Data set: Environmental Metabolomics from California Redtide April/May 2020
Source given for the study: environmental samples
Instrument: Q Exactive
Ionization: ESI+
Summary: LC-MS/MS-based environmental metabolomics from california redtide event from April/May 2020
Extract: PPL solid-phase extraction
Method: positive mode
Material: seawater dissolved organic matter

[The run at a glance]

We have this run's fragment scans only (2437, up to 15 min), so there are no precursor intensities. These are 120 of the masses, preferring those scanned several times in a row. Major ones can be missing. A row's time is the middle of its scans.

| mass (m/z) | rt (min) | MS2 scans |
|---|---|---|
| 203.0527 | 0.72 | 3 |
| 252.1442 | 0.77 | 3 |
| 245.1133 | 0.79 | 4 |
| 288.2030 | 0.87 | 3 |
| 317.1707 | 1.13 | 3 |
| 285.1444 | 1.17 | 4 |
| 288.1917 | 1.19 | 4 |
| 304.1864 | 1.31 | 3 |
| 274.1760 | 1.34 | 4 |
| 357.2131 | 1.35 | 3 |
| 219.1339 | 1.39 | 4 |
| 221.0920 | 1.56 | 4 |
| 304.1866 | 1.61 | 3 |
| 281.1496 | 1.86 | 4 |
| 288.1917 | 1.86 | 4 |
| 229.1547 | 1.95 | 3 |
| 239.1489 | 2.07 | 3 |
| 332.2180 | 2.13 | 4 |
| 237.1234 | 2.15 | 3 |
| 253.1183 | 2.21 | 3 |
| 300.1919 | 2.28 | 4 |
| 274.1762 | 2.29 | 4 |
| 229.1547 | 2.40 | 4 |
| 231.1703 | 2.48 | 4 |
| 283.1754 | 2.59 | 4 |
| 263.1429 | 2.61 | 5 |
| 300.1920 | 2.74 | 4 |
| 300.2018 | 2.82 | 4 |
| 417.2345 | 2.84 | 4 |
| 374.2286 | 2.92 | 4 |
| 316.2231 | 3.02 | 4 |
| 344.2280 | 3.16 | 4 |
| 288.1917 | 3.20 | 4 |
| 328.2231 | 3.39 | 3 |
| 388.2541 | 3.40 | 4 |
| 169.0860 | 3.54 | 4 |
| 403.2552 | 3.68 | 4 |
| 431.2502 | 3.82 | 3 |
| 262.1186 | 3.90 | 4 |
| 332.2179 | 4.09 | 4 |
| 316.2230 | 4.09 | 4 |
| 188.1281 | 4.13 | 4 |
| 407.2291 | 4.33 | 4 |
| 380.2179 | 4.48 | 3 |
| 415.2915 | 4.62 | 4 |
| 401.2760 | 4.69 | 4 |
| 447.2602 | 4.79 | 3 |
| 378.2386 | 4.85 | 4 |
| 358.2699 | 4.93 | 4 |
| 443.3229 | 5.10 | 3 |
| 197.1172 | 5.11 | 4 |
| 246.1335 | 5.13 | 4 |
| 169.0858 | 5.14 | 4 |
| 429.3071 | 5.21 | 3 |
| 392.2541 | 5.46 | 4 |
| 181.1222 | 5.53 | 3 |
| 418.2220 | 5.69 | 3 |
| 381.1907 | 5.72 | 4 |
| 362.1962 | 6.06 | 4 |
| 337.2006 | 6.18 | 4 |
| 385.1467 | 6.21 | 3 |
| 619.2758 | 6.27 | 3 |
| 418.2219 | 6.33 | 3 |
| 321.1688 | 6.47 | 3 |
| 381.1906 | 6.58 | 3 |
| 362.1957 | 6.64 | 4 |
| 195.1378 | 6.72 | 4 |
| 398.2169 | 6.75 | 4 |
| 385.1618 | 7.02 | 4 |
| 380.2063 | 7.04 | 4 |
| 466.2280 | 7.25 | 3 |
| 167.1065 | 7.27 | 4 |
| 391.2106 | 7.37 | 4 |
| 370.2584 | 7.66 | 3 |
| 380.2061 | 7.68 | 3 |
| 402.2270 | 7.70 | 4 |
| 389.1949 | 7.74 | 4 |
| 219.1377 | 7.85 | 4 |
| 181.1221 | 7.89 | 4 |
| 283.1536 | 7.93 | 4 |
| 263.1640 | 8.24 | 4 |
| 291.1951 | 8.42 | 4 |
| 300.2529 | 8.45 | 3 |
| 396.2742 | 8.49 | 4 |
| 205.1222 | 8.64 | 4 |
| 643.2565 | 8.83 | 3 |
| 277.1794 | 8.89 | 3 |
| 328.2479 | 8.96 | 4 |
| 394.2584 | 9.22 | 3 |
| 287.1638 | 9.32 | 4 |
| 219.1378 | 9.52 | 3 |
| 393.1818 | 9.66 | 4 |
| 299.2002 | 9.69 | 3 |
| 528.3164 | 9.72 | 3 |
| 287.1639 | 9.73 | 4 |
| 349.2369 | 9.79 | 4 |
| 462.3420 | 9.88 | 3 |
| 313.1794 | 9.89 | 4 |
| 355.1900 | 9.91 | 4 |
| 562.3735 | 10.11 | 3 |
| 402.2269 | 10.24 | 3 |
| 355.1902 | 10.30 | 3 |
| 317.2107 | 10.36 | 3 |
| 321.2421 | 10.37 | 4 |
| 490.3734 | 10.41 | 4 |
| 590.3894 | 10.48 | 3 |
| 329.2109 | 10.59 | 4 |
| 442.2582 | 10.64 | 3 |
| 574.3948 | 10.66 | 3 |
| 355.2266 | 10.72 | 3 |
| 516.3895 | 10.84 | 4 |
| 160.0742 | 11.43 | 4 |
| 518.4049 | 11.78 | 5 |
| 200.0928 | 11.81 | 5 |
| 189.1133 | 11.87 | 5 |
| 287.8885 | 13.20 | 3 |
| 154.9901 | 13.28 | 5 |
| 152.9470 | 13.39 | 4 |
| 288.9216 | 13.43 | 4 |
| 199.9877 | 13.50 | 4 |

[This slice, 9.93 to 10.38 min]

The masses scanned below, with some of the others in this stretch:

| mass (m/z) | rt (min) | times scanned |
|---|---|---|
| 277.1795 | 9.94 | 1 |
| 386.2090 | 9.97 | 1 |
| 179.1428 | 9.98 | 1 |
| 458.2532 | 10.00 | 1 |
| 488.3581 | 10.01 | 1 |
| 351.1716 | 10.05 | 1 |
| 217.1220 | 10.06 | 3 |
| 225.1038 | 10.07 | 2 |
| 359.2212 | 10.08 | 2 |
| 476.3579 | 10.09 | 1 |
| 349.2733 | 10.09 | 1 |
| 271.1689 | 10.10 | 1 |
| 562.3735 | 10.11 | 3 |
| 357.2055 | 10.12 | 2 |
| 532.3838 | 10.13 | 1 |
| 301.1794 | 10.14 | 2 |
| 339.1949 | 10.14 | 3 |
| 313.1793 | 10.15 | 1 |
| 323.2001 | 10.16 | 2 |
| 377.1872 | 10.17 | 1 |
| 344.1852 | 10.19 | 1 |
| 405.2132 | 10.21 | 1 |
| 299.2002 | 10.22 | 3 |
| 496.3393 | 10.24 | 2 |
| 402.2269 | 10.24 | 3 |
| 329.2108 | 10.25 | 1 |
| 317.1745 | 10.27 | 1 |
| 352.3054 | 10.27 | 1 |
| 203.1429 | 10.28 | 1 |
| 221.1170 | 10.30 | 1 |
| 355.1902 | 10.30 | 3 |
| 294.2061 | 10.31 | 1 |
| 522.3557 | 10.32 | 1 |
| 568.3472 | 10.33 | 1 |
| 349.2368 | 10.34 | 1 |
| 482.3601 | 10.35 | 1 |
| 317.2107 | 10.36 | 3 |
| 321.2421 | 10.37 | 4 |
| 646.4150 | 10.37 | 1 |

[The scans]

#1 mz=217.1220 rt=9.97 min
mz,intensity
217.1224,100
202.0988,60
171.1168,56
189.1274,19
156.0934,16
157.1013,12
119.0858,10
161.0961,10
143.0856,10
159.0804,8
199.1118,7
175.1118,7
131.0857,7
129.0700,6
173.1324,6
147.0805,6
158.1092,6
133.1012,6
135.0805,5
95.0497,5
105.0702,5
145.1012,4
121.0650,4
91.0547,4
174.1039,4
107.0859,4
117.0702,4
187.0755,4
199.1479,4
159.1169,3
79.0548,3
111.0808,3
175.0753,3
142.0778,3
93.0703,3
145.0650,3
The ion is C14H17O2+. Confidence 0.99.
Peak assignments: 79.0548: C6H7+; 91.0547: C7H7+; 93.0703: C7H9+; 95.0497: C6H7O+; 105.0702: C8H9+; 107.0859: C8H11+; 111.0808: C7H11O+; 117.0702: C9H9+; 119.0858: C9H11+ (loss of C5H6O2); 121.0650: C8H9O+ (loss of C6H8O); 129.0700: C10H9+ (loss of C4H8O2); 131.0857: C10H11+ (loss of C4H6O2); 133.1012: C10H13+ (loss of C4H4O2); 135.0805: C9H11O+ (loss of C5H6O); 143.0856: C11H11+ (loss of C3H6O2); 145.0650: C10H9O+ (loss of C4H8O); 145.1012: C11H13+ (loss of C3H4O2); 147.0805: C10H11O+ (loss of C4H6O); 156.0934: C12H12+•; 157.1013: C12H13+ (loss of C2H4O2); 158.1092: C12H14+•; 159.0804: C11H11O+ (loss of C3H6O); 159.1169: C12H15+ (loss of C2H2O2); 161.0961: C11H13O+ (loss of C3H4O); 171.1168: C13H15+ (loss of CH2O2); 173.1324: C13H17+ (loss of CO2); 175.0753: C11H11O2+ (loss of C3H6); 175.1118: C12H15O+ (loss of C2H2O); 187.0755: C12H11O2+ (loss of C2H6); 189.1274: C13H17O+ (loss of CO); 199.1118: C14H15O+ (loss of H2O); 202.0988: C13H14O2+•; 217.1224: C14H17O2+ precursor

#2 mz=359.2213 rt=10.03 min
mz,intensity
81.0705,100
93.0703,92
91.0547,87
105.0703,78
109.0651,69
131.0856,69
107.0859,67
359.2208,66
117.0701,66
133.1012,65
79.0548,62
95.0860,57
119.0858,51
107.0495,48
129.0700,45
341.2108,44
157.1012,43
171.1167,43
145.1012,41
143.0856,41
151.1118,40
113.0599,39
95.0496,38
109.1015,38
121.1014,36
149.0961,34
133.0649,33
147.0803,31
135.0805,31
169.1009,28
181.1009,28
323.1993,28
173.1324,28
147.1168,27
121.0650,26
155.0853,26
Ion C22H31O4+, likely [M+H]+ of C22H30O4; structure open. Confidence 0.95.
Possible structures for C22H30O4 [M+H]+ (probability): Canrenoic acid, CC12CCC(=O)C=C1C=CC1C2CCC2(C)C1CCC2(O)CCC(=O)O: 24%; 13-epi-13-J4-NeuroP, CCC1C(=O)C=CC1C=CC(O)CC=CCC=CCC=CCCC(=O)O: 4%; other: 72%
Peak assignments: 79.0548: C6H7+; 81.0705: C6H9+; 91.0547: C7H7+; 93.0703: C7H9+; 95.0496: C6H7O+; 95.0860: C7H11+; 105.0703: C8H9+; 107.0495: C7H7O+; 107.0859: C8H11+; 109.0651: C7H9O+; 109.1015: C8H13+; 113.0599: C6H9O2+; 117.0701: C9H9+; 119.0858: C9H11+; 121.0650: C8H9O+; 121.1014: C9H13+; 129.0700: C10H9+; 131.0856: C10H11+; 133.0649: C9H9O+; 133.1012: C10H13+; 135.0805: C9H11O+; 143.0856: C11H11+; 145.1012: C11H13+; 147.0803: C10H11O+; 147.1168: C11H15+; 149.0961: C10H13O+; 151.1118: C10H15O+; 155.0853: C12H11+; 157.1012: C12H13+; 169.1009: C13H13+; 171.1167: C13H15+; 173.1324: C13H17+; 181.1009: C14H13+; 341.2108: C22H29O3+ (loss of H2O); 359.2208: C22H31O4+ precursor

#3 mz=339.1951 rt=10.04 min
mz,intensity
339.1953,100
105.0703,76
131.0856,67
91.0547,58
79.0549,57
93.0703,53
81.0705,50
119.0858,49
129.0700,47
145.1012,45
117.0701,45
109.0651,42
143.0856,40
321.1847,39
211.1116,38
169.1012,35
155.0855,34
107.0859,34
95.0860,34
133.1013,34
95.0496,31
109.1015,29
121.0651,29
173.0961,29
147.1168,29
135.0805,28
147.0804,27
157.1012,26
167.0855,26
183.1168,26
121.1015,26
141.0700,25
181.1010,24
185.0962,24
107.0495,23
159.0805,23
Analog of Gestoden (C#CC1(O)C=CC2C3CC=C4CC(=O)CCC4C3CCC21CC); mass difference +27.9949, +CO. Likely C22H26O3, observed as [M+H]+. Treat the relationship as a lead only.
Peak assignments: 79.0549: C6H7+; 81.0705: C6H9+; 91.0547: C7H7+; 93.0703: C7H9+; 95.0496: C6H7O+; 95.0860: C7H11+; 105.0703: C8H9+; 107.0495: C7H7O+; 107.0859: C8H11+; 109.0651: C7H9O+; 109.1015: C8H13+; 117.0701: C9H9+; 119.0858: C9H11+; 121.0651: C8H9O+; 121.1015: C9H13+; 129.0700: C10H9+; 131.0856: C10H11+; 133.1013: C10H13+; 135.0805: C9H11O+; 141.0700: C11H9+; 143.0856: C11H11+; 145.1012: C11H13+; 147.0804: C10H11O+; 155.0855: C12H11+; 157.1012: C12H13+; 159.0805: C11H11O+; 167.0855: C13H11+; 169.1012: C13H13+; 173.0961: C12H13O+; 181.1010: C14H13+; 183.1168: C14H15+; 185.0962: C13H13O+; 211.1116: C15H15O+; 321.1847: C22H25O2+ (loss of H2O); 339.1953: C22H27O3+ precursor

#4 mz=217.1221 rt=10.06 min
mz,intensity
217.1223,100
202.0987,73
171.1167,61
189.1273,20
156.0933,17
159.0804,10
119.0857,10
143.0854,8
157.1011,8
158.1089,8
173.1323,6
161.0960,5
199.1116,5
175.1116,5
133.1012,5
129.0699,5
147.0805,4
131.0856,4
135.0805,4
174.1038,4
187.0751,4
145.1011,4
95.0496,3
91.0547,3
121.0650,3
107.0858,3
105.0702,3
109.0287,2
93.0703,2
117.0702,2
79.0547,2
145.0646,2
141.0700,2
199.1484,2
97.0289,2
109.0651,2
The ion is C14H17O2+. Confidence 0.99.
Peak assignments: 91.0547: C7H7+; 95.0496: C6H7O+; 119.0857: C9H11+ (loss of C5H6O2); 121.0650: C8H9O+ (loss of C6H8O); 129.0699: C10H9+ (loss of C4H8O2); 131.0856: C10H11+ (loss of C4H6O2); 133.1012: C10H13+ (loss of C4H4O2); 135.0805: C9H11O+ (loss of C5H6O); 143.0854: C11H11+ (loss of C3H6O2); 145.1011: C11H13+ (loss of C3H4O2); 147.0805: C10H11O+ (loss of C4H6O); 156.0933: C12H12+•; 157.1011: C12H13+ (loss of C2H4O2); 158.1089: C12H14+•; 159.0804: C11H11O+ (loss of C3H6O); 161.0960: C11H13O+ (loss of C3H4O); 171.1167: C13H15+ (loss of CH2O2); 173.1323: C13H17+ (loss of CO2); 175.1116: C12H15O+ (loss of C2H2O); 187.0751: C12H11O2+ (loss of C2H6); 189.1273: C13H17O+ (loss of CO); 199.1116: C14H15O+ (loss of H2O); 202.0987: C13H14O2+•; 217.1223: C14H17O2+ precursor

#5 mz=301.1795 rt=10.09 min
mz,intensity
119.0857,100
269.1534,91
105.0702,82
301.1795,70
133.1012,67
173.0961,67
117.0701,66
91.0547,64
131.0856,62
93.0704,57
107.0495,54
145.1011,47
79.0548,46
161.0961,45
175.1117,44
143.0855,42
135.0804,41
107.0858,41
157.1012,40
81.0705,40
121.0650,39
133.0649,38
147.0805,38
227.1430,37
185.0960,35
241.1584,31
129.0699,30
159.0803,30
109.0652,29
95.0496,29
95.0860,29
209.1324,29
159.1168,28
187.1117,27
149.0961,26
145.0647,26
The ion is C19H25O3+. Confidence 1.00.
Peak assignments: 79.0548: C6H7+; 81.0705: C6H9+; 91.0547: C7H7+; 93.0704: C7H9+; 95.0496: C6H7O+; 95.0860: C7H11+; 105.0702: C8H9+; 107.0495: C7H7O+; 107.0858: C8H11+; 109.0652: C7H9O+; 117.0701: C9H9+; 119.0857: C9H11+; 121.0650: C8H9O+; 129.0699: C10H9+; 131.0856: C10H11+; 133.0649: C9H9O+; 133.1012: C10H13+; 135.0804: C9H11O+; 143.0855: C11H11+; 145.0647: C10H9O+; 145.1011: C11H13+; 147.0805: C10H11O+; 149.0961: C10H13O+; 157.1012: C12H13+; 159.0803: C11H11O+; 159.1168: C12H15+; 161.0961: C11H13O+; 173.0961: C12H13O+; 175.1117: C12H15O+; 185.0960: C13H13O+; 187.1117: C13H15O+; 209.1324: C16H17+ (loss of C3H8O3); 227.1430: C16H19O+ (loss of C3H6O2); 241.1584: C17H21O+ (loss of C2H4O2); 269.1534: C18H21O2+ (loss of CH4O); 301.1795: C19H25O3+ precursor

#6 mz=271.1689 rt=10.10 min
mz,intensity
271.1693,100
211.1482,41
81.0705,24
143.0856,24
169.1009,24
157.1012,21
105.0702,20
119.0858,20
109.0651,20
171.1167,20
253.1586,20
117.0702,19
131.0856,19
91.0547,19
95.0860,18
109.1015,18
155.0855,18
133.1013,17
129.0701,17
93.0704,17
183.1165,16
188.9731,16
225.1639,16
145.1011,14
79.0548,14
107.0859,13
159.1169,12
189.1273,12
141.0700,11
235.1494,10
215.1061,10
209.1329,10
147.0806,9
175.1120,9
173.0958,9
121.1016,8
The ion is C18H23O2+. Confidence 1.00.
Peak assignments: 79.0548: C6H7+; 81.0705: C6H9+; 91.0547: C7H7+; 93.0704: C7H9+; 95.0860: C7H11+; 105.0702: C8H9+; 107.0859: C8H11+; 109.0651: C7H9O+; 109.1015: C8H13+; 117.0702: C9H9+; 119.0858: C9H11+; 121.1016: C9H13+; 129.0701: C10H9+; 131.0856: C10H11+; 133.1013: C10H13+; 141.0700: C11H9+; 143.0856: C11H11+; 145.1011: C11H13+; 147.0806: C10H11O+; 155.0855: C12H11+; 157.1012: C12H13+; 159.1169: C12H15+; 169.1009: C13H13+; 171.1167: C13H15+; 173.0958: C12H13O+ (loss of C6H10O); 175.1120: C12H15O+ (loss of C6H8O); 183.1165: C14H15+ (loss of C4H8O2); 189.1273: C13H17O+ (loss of C5H6O); 209.1329: C16H17+ (loss of C2H6O2); 211.1482: C16H19+ (loss of C2H4O2); 215.1061: C14H15O2+ (loss of C4H8); 225.1639: C17H21+ (loss of CH2O2); 253.1586: C18H21O+ (loss of H2O); 271.1693: C18H23O2+ precursor

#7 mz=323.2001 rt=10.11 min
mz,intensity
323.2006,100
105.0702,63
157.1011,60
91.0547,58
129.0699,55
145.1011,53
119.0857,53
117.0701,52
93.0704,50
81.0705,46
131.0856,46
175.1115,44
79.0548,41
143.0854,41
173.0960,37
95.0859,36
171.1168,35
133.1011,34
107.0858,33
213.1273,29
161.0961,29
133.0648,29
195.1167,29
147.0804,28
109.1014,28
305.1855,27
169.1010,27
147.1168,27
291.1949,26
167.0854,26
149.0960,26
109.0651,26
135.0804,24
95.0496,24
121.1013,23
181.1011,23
The ion is C22H27O2+. Confidence 0.99.
Peak assignments: 79.0548: C6H7+; 81.0705: C6H9+; 91.0547: C7H7+; 93.0704: C7H9+; 95.0496: C6H7O+; 95.0859: C7H11+; 105.0702: C8H9+; 107.0858: C8H11+; 109.0651: C7H9O+; 109.1014: C8H13+; 117.0701: C9H9+; 119.0857: C9H11+; 121.1013: C9H13+; 129.0699: C10H9+; 131.0856: C10H11+; 133.0648: C9H9O+; 133.1011: C10H13+; 135.0804: C9H11O+; 143.0854: C11H11+; 145.1011: C11H13+; 147.0804: C10H11O+; 147.1168: C11H15+; 149.0960: C10H13O+; 157.1011: C12H13+; 161.0961: C11H13O+; 167.0854: C13H11+; 169.1010: C13H13+; 171.1168: C13H15+; 173.0960: C12H13O+; 175.1115: C12H15O+; 181.1011: C14H13+; 195.1167: C15H15+; 213.1273: C15H17O+; 323.2006: C22H27O2+ precursor

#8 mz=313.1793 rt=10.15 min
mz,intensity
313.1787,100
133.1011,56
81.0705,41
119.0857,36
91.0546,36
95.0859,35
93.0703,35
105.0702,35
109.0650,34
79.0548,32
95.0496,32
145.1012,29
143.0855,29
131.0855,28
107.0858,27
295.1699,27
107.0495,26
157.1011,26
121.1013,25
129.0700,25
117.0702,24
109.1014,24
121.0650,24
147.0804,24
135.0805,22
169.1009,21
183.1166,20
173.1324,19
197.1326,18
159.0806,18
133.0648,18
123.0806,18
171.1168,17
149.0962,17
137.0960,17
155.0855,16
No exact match. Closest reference: 9-hydroxy-1,4a-dimethyl-7-propan-2-yl-2,3,4,9,10,10a-hexahydrophenanthrene-1-carboxylic acid, CC(C)c1ccc2c(c1)C(O)CC1C(C)(C(=O)O)CCCC21C ([M+H]+ 317.2111), shifted by -4.0313 (-H4). Ion C20H25O3+, neutral C20H24O3. Probably four fewer hydrogens (two more double bonds or rings); the site is not known. Treat the relationship as a lead only.
Peak assignments: 79.0548: C6H7+; 81.0705: C6H9+; 91.0546: C7H7+; 93.0703: C7H9+; 95.0496: C6H7O+; 95.0859: C7H11+; 105.0702: C8H9+; 107.0858: C8H11+; 109.1014: C8H13+; 117.0702: C9H9+; 119.0857: C9H11+; 121.0650: C8H9O+; 121.1013: C9H13+; 129.0700: C10H9+; 131.0855: C10H11+; 133.0648: C9H9O+; 133.1011: C10H13+; 135.0805: C9H11O+; 143.0855: C11H11+; 145.1012: C11H13+; 147.0804: C10H11O+; 149.0962: C10H13O+; 155.0855: C12H11+; 157.1011: C12H13+; 159.0806: C11H11O+; 169.1009: C13H13+; 171.1168: C13H15+; 173.1324: C13H17+; 183.1166: C14H15+; 197.1326: C15H17+; 313.1787: C20H25O3+ precursor

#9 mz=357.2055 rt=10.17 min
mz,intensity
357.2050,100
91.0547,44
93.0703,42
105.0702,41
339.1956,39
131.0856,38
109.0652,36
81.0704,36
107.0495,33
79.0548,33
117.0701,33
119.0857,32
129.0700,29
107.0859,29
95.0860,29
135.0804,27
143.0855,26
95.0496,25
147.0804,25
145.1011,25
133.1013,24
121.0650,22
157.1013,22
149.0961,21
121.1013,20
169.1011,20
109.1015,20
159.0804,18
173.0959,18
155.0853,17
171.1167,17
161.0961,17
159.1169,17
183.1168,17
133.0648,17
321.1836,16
Level 3: related to the [M+H-H2O]+ ion of 5-[2-(furan-3-yl)ethyl]-8-hydroxy-5,6,8a-trimethyl-3,4,4a,6,7,8-hexahydronaphthalene-1-carboxylic acid, CC1CC(O)C2(C)C(C(=O)O)=CCCC2C1(C)CCc1ccoc1, with +C2H2O (+42.0106 Da). That gives C22H29O4+. The scaffold is a hypothesis.
Peak assignments: 79.0548: C6H7+; 81.0704: C6H9+; 91.0547: C7H7+; 93.0703: C7H9+; 95.0496: C6H7O+; 95.0860: C7H11+; 105.0702: C8H9+; 107.0495: C7H7O+; 107.0859: C8H11+; 109.0652: C7H9O+; 109.1015: C8H13+; 117.0701: C9H9+; 119.0857: C9H11+; 121.0650: C8H9O+; 121.1013: C9H13+; 129.0700: C10H9+; 131.0856: C10H11+; 133.0648: C9H9O+; 133.1013: C10H13+; 135.0804: C9H11O+; 143.0855: C11H11+; 145.1011: C11H13+; 147.0804: C10H11O+; 149.0961: C10H13O+; 155.0853: C12H11+; 157.1013: C12H13+; 159.0804: C11H11O+; 159.1169: C12H15+; 161.0961: C11H13O+; 169.1011: C13H13+; 171.1167: C13H15+; 173.0959: C12H13O+; 183.1168: C14H15+; 357.2050: C22H29O4+ precursor

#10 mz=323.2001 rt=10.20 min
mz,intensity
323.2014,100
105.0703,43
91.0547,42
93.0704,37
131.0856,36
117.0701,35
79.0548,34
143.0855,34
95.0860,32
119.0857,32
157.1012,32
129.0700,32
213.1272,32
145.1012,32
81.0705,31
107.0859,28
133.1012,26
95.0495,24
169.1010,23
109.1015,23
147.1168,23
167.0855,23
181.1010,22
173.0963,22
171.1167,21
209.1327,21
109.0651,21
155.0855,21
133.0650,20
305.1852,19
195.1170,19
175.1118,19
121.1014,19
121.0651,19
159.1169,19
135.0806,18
The ion is C22H27O2+. Confidence 0.99.
Peak assignments: 79.0548: C6H7+; 81.0705: C6H9+; 91.0547: C7H7+; 93.0704: C7H9+; 95.0495: C6H7O+; 95.0860: C7H11+; 105.0703: C8H9+; 107.0859: C8H11+; 109.0651: C7H9O+; 109.1015: C8H13+; 117.0701: C9H9+; 119.0857: C9H11+; 121.0651: C8H9O+; 121.1014: C9H13+; 129.0700: C10H9+; 131.0856: C10H11+; 133.0650: C9H9O+; 133.1012: C10H13+; 135.0806: C9H11O+; 143.0855: C11H11+; 145.1012: C11H13+; 147.1168: C11H15+; 155.0855: C12H11+; 157.1012: C12H13+; 159.1169: C12H15+; 167.0855: C13H11+; 169.1010: C13H13+; 171.1167: C13H15+; 173.0963: C12H13O+; 175.1118: C12H15O+; 181.1010: C14H13+; 195.1170: C15H15+; 209.1327: C16H17+; 213.1272: C15H17O+; 323.2014: C22H27O2+ precursor

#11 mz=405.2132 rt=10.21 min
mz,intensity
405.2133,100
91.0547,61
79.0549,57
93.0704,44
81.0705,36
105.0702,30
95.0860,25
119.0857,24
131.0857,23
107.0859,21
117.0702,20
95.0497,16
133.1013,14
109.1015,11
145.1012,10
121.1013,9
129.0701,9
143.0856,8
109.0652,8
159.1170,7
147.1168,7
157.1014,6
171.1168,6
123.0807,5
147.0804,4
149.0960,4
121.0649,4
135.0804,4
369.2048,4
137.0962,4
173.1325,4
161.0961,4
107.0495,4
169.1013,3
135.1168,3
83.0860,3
Ion C19H33O9+; neutral C19H32O9, RDBE 4; structure open.
Peak assignments: 79.0549: C6H7+; 81.0705: C6H9+; 83.0860: C6H11+; 91.0547: C7H7+; 93.0704: C7H9+; 95.0497: C6H7O+; 95.0860: C7H11+; 105.0702: C8H9+; 107.0495: C7H7O+; 107.0859: C8H11+; 109.0652: C7H9O+; 109.1015: C8H13+; 117.0702: C9H9+; 119.0857: C9H11+; 121.0649: C8H9O+; 121.1013: C9H13+; 123.0807: C8H11O+; 129.0701: C10H9+; 131.0857: C10H11+; 133.1013: C10H13+; 135.0804: C9H11O+; 135.1168: C10H15+; 137.0962: C9H13O+; 143.0856: C11H11+; 145.1012: C11H13+; 147.0804: C10H11O+; 147.1168: C11H15+; 149.0960: C10H13O+; 157.1014: C12H13+; 159.1170: C12H15+; 161.0961: C11H13O+; 169.1013: C13H13+; 171.1168: C13H15+; 173.1325: C13H17+; 405.2133: C19H33O9+ precursor

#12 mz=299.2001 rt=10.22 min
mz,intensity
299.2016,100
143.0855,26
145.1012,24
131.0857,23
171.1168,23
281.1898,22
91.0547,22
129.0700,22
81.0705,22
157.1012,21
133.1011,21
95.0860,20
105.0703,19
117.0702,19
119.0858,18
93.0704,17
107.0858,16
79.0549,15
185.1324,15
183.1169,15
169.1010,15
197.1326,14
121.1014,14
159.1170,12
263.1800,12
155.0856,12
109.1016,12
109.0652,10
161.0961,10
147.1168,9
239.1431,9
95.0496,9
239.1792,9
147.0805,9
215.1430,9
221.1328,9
The ion is C20H27O2+. Confidence 1.00.
Peak assignments: 79.0549: C6H7+; 81.0705: C6H9+; 91.0547: C7H7+; 93.0704: C7H9+; 95.0496: C6H7O+; 95.0860: C7H11+; 105.0703: C8H9+; 107.0858: C8H11+; 109.0652: C7H9O+; 109.1016: C8H13+; 117.0702: C9H9+; 119.0858: C9H11+; 121.1014: C9H13+; 129.0700: C10H9+; 131.0857: C10H11+; 133.1011: C10H13+; 143.0855: C11H11+; 145.1012: C11H13+; 147.0805: C10H11O+; 147.1168: C11H15+; 155.0856: C12H11+; 157.1012: C12H13+; 159.1170: C12H15+; 161.0961: C11H13O+; 169.1010: C13H13+; 171.1168: C13H15+; 183.1169: C14H15+; 185.1324: C14H17+; 197.1326: C15H17+; 215.1430: C15H19O+ (loss of C5H8O); 221.1328: C17H17+; 239.1431: C17H19O+ (loss of C3H8O); 239.1792: C18H23+ (loss of C2H4O2); 263.1800: C20H23+ (loss of 2 H2O); 281.1898: C20H25O+ (loss of H2O); 299.2016: C20H27O2+ precursor

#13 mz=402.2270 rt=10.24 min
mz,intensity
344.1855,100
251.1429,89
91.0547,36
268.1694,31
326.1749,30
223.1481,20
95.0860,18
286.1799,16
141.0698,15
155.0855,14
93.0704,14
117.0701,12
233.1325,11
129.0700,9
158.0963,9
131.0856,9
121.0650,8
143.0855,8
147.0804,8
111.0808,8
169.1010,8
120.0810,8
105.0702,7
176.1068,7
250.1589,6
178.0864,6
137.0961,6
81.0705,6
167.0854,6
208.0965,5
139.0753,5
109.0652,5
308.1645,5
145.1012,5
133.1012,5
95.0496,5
The ion is C23H32NO5+. Confidence 0.95.
Peak assignments: 81.0705: C6H9+; 91.0547: C7H7+; 93.0704: C7H9+; 95.0496: C6H7O+; 95.0860: C7H11+; 105.0702: C8H9+; 109.0652: C7H9O+; 111.0808: C7H11O+; 117.0701: C9H9+; 120.0810: C8H10N+; 121.0650: C8H9O+; 129.0700: C10H9+; 131.0856: C10H11+; 133.1012: C10H13+; 137.0961: C9H13O+; 139.0753: C8H11O2+; 141.0698: C11H9+; 143.0855: C11H11+; 145.1012: C11H13+; 147.0804: C10H11O+; 155.0855: C12H11+; 158.0963: C11H12N+; 167.0854: C13H11+; 169.1010: C13H13+; 176.1068: C11H14NO+; 178.0864: C10H12NO2+; 208.0965: C11H14NO3+; 223.1481: C17H19+; 250.1589: C18H20N+; 251.1429: C18H19O+; 268.1694: C18H22NO+; 286.1799: C18H24NO2+; 308.1645: C20H22NO2+; 326.1749: C20H24NO3+ (loss of C3H8O2); 344.1855: C20H26NO4+ (loss of C3H6O)

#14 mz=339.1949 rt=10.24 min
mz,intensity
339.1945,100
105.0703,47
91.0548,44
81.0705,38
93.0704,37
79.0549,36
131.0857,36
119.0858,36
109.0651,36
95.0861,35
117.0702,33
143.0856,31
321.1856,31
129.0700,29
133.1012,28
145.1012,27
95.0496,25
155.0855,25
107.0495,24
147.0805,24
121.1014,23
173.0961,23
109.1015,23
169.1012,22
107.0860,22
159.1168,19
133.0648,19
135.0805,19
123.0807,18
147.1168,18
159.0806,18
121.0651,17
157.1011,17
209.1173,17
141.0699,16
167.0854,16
Level 3: related to the [M+H]+ ion of Gestoden, C#CC1(O)C=CC2C3CC=C4CC(=O)CCC4C3CCC21CC, with +CO (+27.9949 Da). That gives C22H26O3 ([M+H]+). The scaffold is a hypothesis.
Peak assignments: 79.0549: C6H7+; 81.0705: C6H9+; 91.0548: C7H7+; 93.0704: C7H9+; 95.0496: C6H7O+; 95.0861: C7H11+; 105.0703: C8H9+; 107.0495: C7H7O+; 107.0860: C8H11+; 109.0651: C7H9O+; 109.1015: C8H13+; 117.0702: C9H9+; 119.0858: C9H11+; 121.0651: C8H9O+; 121.1014: C9H13+; 123.0807: C8H11O+; 129.0700: C10H9+; 131.0857: C10H11+; 133.0648: C9H9O+; 133.1012: C10H13+; 135.0805: C9H11O+; 141.0699: C11H9+; 143.0856: C11H11+; 145.1012: C11H13+; 147.0805: C10H11O+; 155.0855: C12H11+; 157.1011: C12H13+; 159.0806: C11H11O+; 159.1168: C12H15+; 167.0854: C13H11+; 169.1012: C13H13+; 173.0961: C12H13O+; 321.1856: C22H25O2+ (loss of H2O); 339.1945: C22H27O3+ precursor

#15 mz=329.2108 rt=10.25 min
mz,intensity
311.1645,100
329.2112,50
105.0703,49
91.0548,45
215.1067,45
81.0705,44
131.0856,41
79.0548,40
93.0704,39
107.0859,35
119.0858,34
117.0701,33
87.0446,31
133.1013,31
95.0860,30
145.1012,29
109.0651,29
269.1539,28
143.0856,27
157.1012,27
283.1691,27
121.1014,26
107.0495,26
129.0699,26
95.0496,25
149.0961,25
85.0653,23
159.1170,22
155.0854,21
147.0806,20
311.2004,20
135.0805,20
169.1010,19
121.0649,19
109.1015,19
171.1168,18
Ion C21H29O3+, likely [M+H]+ of C21H28O3; structure open. Confidence 0.85.
Possible structures for C21H28O3 [M+H]+ (probability): Segesterone, C=C1CC2C3CCC4=CC(=O)CCC4C3CCC2(C)C1(O)C(C)=O: 13%; COC1(C)C=C(C)C(C=CC(C)=CC=CC(C)=CC(=O)O)C(C)=C1: 5%; other: 82%
Peak assignments: 79.0548: C6H7+; 81.0705: C6H9+; 85.0653: C5H9O+; 87.0446: C4H7O2+; 91.0548: C7H7+; 93.0704: C7H9+; 95.0496: C6H7O+; 95.0860: C7H11+; 105.0703: C8H9+; 107.0495: C7H7O+; 107.0859: C8H11+; 109.0651: C7H9O+; 109.1015: C8H13+; 117.0701: C9H9+; 119.0858: C9H11+; 121.0649: C8H9O+; 121.1014: C9H13+; 129.0699: C10H9+; 131.0856: C10H11+; 133.1013: C10H13+; 135.0805: C9H11O+; 143.0856: C11H11+; 145.1012: C11H13+; 147.0806: C10H11O+; 149.0961: C10H13O+; 155.0854: C12H11+; 157.1012: C12H13+; 159.1170: C12H15+; 169.1010: C13H13+; 171.1168: C13H15+; 215.1067: C14H15O2+; 269.1539: C18H21O2+ (loss of C3H8O); 283.1691: C19H23O2+ (loss of C2H6O); 311.2004: C21H27O2+ (loss of H2O); 329.2112: C21H29O3+ precursor

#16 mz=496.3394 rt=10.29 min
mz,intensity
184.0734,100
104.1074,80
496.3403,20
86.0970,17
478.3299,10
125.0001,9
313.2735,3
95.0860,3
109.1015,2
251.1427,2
lysophosphatidylcholine; LPC 16:0; C24H50NO7P; [M+H]+.
Peak assignments: 86.0970: C5H12N+; 104.1074: C5H14NO+; 125.0001: C2H6O4P+; 184.0734: C5H15NO4P+; 478.3299: C24H49NO6P+ (loss of H2O); 496.3403: C24H51NO7P+ precursor

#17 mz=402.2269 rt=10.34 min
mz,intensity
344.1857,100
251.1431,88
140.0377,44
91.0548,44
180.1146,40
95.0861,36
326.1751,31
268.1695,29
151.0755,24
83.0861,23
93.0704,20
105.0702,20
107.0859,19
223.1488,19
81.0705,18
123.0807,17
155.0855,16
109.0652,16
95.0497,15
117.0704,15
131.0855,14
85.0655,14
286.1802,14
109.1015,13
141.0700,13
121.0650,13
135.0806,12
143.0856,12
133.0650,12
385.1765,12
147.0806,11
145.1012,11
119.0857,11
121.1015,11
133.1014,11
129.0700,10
The ion is C23H32NO5+. Confidence 0.95.
Peak assignments: 81.0705: C6H9+; 83.0861: C6H11+; 85.0655: C5H9O+; 91.0548: C7H7+; 93.0704: C7H9+; 95.0497: C6H7O+; 95.0861: C7H11+; 105.0702: C8H9+; 107.0859: C8H11+; 109.0652: C7H9O+; 109.1015: C8H13+; 117.0704: C9H9+; 119.0857: C9H11+; 121.0650: C8H9O+; 121.1015: C9H13+; 123.0807: C8H11O+; 129.0700: C10H9+; 131.0855: C10H11+; 133.0650: C9H9O+; 133.1014: C10H13+; 135.0806: C9H11O+; 141.0700: C11H9+; 143.0856: C11H11+; 145.1012: C11H13+; 147.0806: C10H11O+; 151.0755: C9H11O2+; 155.0855: C12H11+; 180.1146: C11H16O2+•; 223.1488: C17H19+; 251.1431: C18H19O+; 268.1695: C18H22NO+; 286.1802: C18H24NO2+; 326.1751: C20H24NO3+ (loss of C3H8O2); 344.1857: C20H26NO4+ (loss of C3H6O)

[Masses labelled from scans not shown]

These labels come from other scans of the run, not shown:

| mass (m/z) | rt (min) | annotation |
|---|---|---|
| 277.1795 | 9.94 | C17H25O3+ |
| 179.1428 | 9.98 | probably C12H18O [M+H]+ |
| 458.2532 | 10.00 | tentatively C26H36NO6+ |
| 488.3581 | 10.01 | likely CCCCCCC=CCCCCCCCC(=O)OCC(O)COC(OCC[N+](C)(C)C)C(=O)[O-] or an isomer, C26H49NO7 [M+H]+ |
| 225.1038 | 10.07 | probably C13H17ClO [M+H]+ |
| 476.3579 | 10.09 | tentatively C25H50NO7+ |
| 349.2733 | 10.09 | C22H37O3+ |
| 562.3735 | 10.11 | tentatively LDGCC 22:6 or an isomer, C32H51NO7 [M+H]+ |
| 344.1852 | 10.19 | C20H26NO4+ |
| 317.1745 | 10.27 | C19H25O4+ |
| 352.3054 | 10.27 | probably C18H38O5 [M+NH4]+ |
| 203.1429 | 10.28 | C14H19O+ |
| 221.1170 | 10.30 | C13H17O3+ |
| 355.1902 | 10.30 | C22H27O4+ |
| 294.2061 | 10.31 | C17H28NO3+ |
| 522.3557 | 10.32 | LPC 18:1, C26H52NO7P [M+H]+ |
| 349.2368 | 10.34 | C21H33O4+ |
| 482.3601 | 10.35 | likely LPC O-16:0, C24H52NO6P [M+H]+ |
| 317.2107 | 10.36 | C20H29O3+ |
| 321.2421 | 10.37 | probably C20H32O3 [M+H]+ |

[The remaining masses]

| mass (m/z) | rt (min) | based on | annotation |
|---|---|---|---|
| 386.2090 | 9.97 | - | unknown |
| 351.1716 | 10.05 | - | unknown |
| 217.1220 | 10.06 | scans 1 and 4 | C14H17O2+ |
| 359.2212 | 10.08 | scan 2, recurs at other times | probably C22H30O4 [M+H]+ (perhaps background, or a peak's tail) |
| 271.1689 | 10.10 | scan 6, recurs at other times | C18H23O2+ (perhaps background, or a peak's tail) |
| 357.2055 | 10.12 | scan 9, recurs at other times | C22H29O4+ (perhaps background, or a peak's tail) |
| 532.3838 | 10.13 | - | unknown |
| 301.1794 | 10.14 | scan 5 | C19H25O3+ |
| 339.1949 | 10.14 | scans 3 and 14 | probably C22H26O3 [M+H]+ |
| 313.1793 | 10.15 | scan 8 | probably C20H24O3 [M+H]+ |
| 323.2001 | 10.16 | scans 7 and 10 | C22H27O2+ |
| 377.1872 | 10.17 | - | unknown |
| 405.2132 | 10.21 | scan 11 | C19H33O9+ |
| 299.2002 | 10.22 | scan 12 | C20H27O2+ |
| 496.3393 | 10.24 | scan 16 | LPC 16:0, C24H50NO7P [M+H]+ |
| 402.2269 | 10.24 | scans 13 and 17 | C23H32NO5+ |
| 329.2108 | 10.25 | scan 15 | probably C21H28O3 [M+H]+ |
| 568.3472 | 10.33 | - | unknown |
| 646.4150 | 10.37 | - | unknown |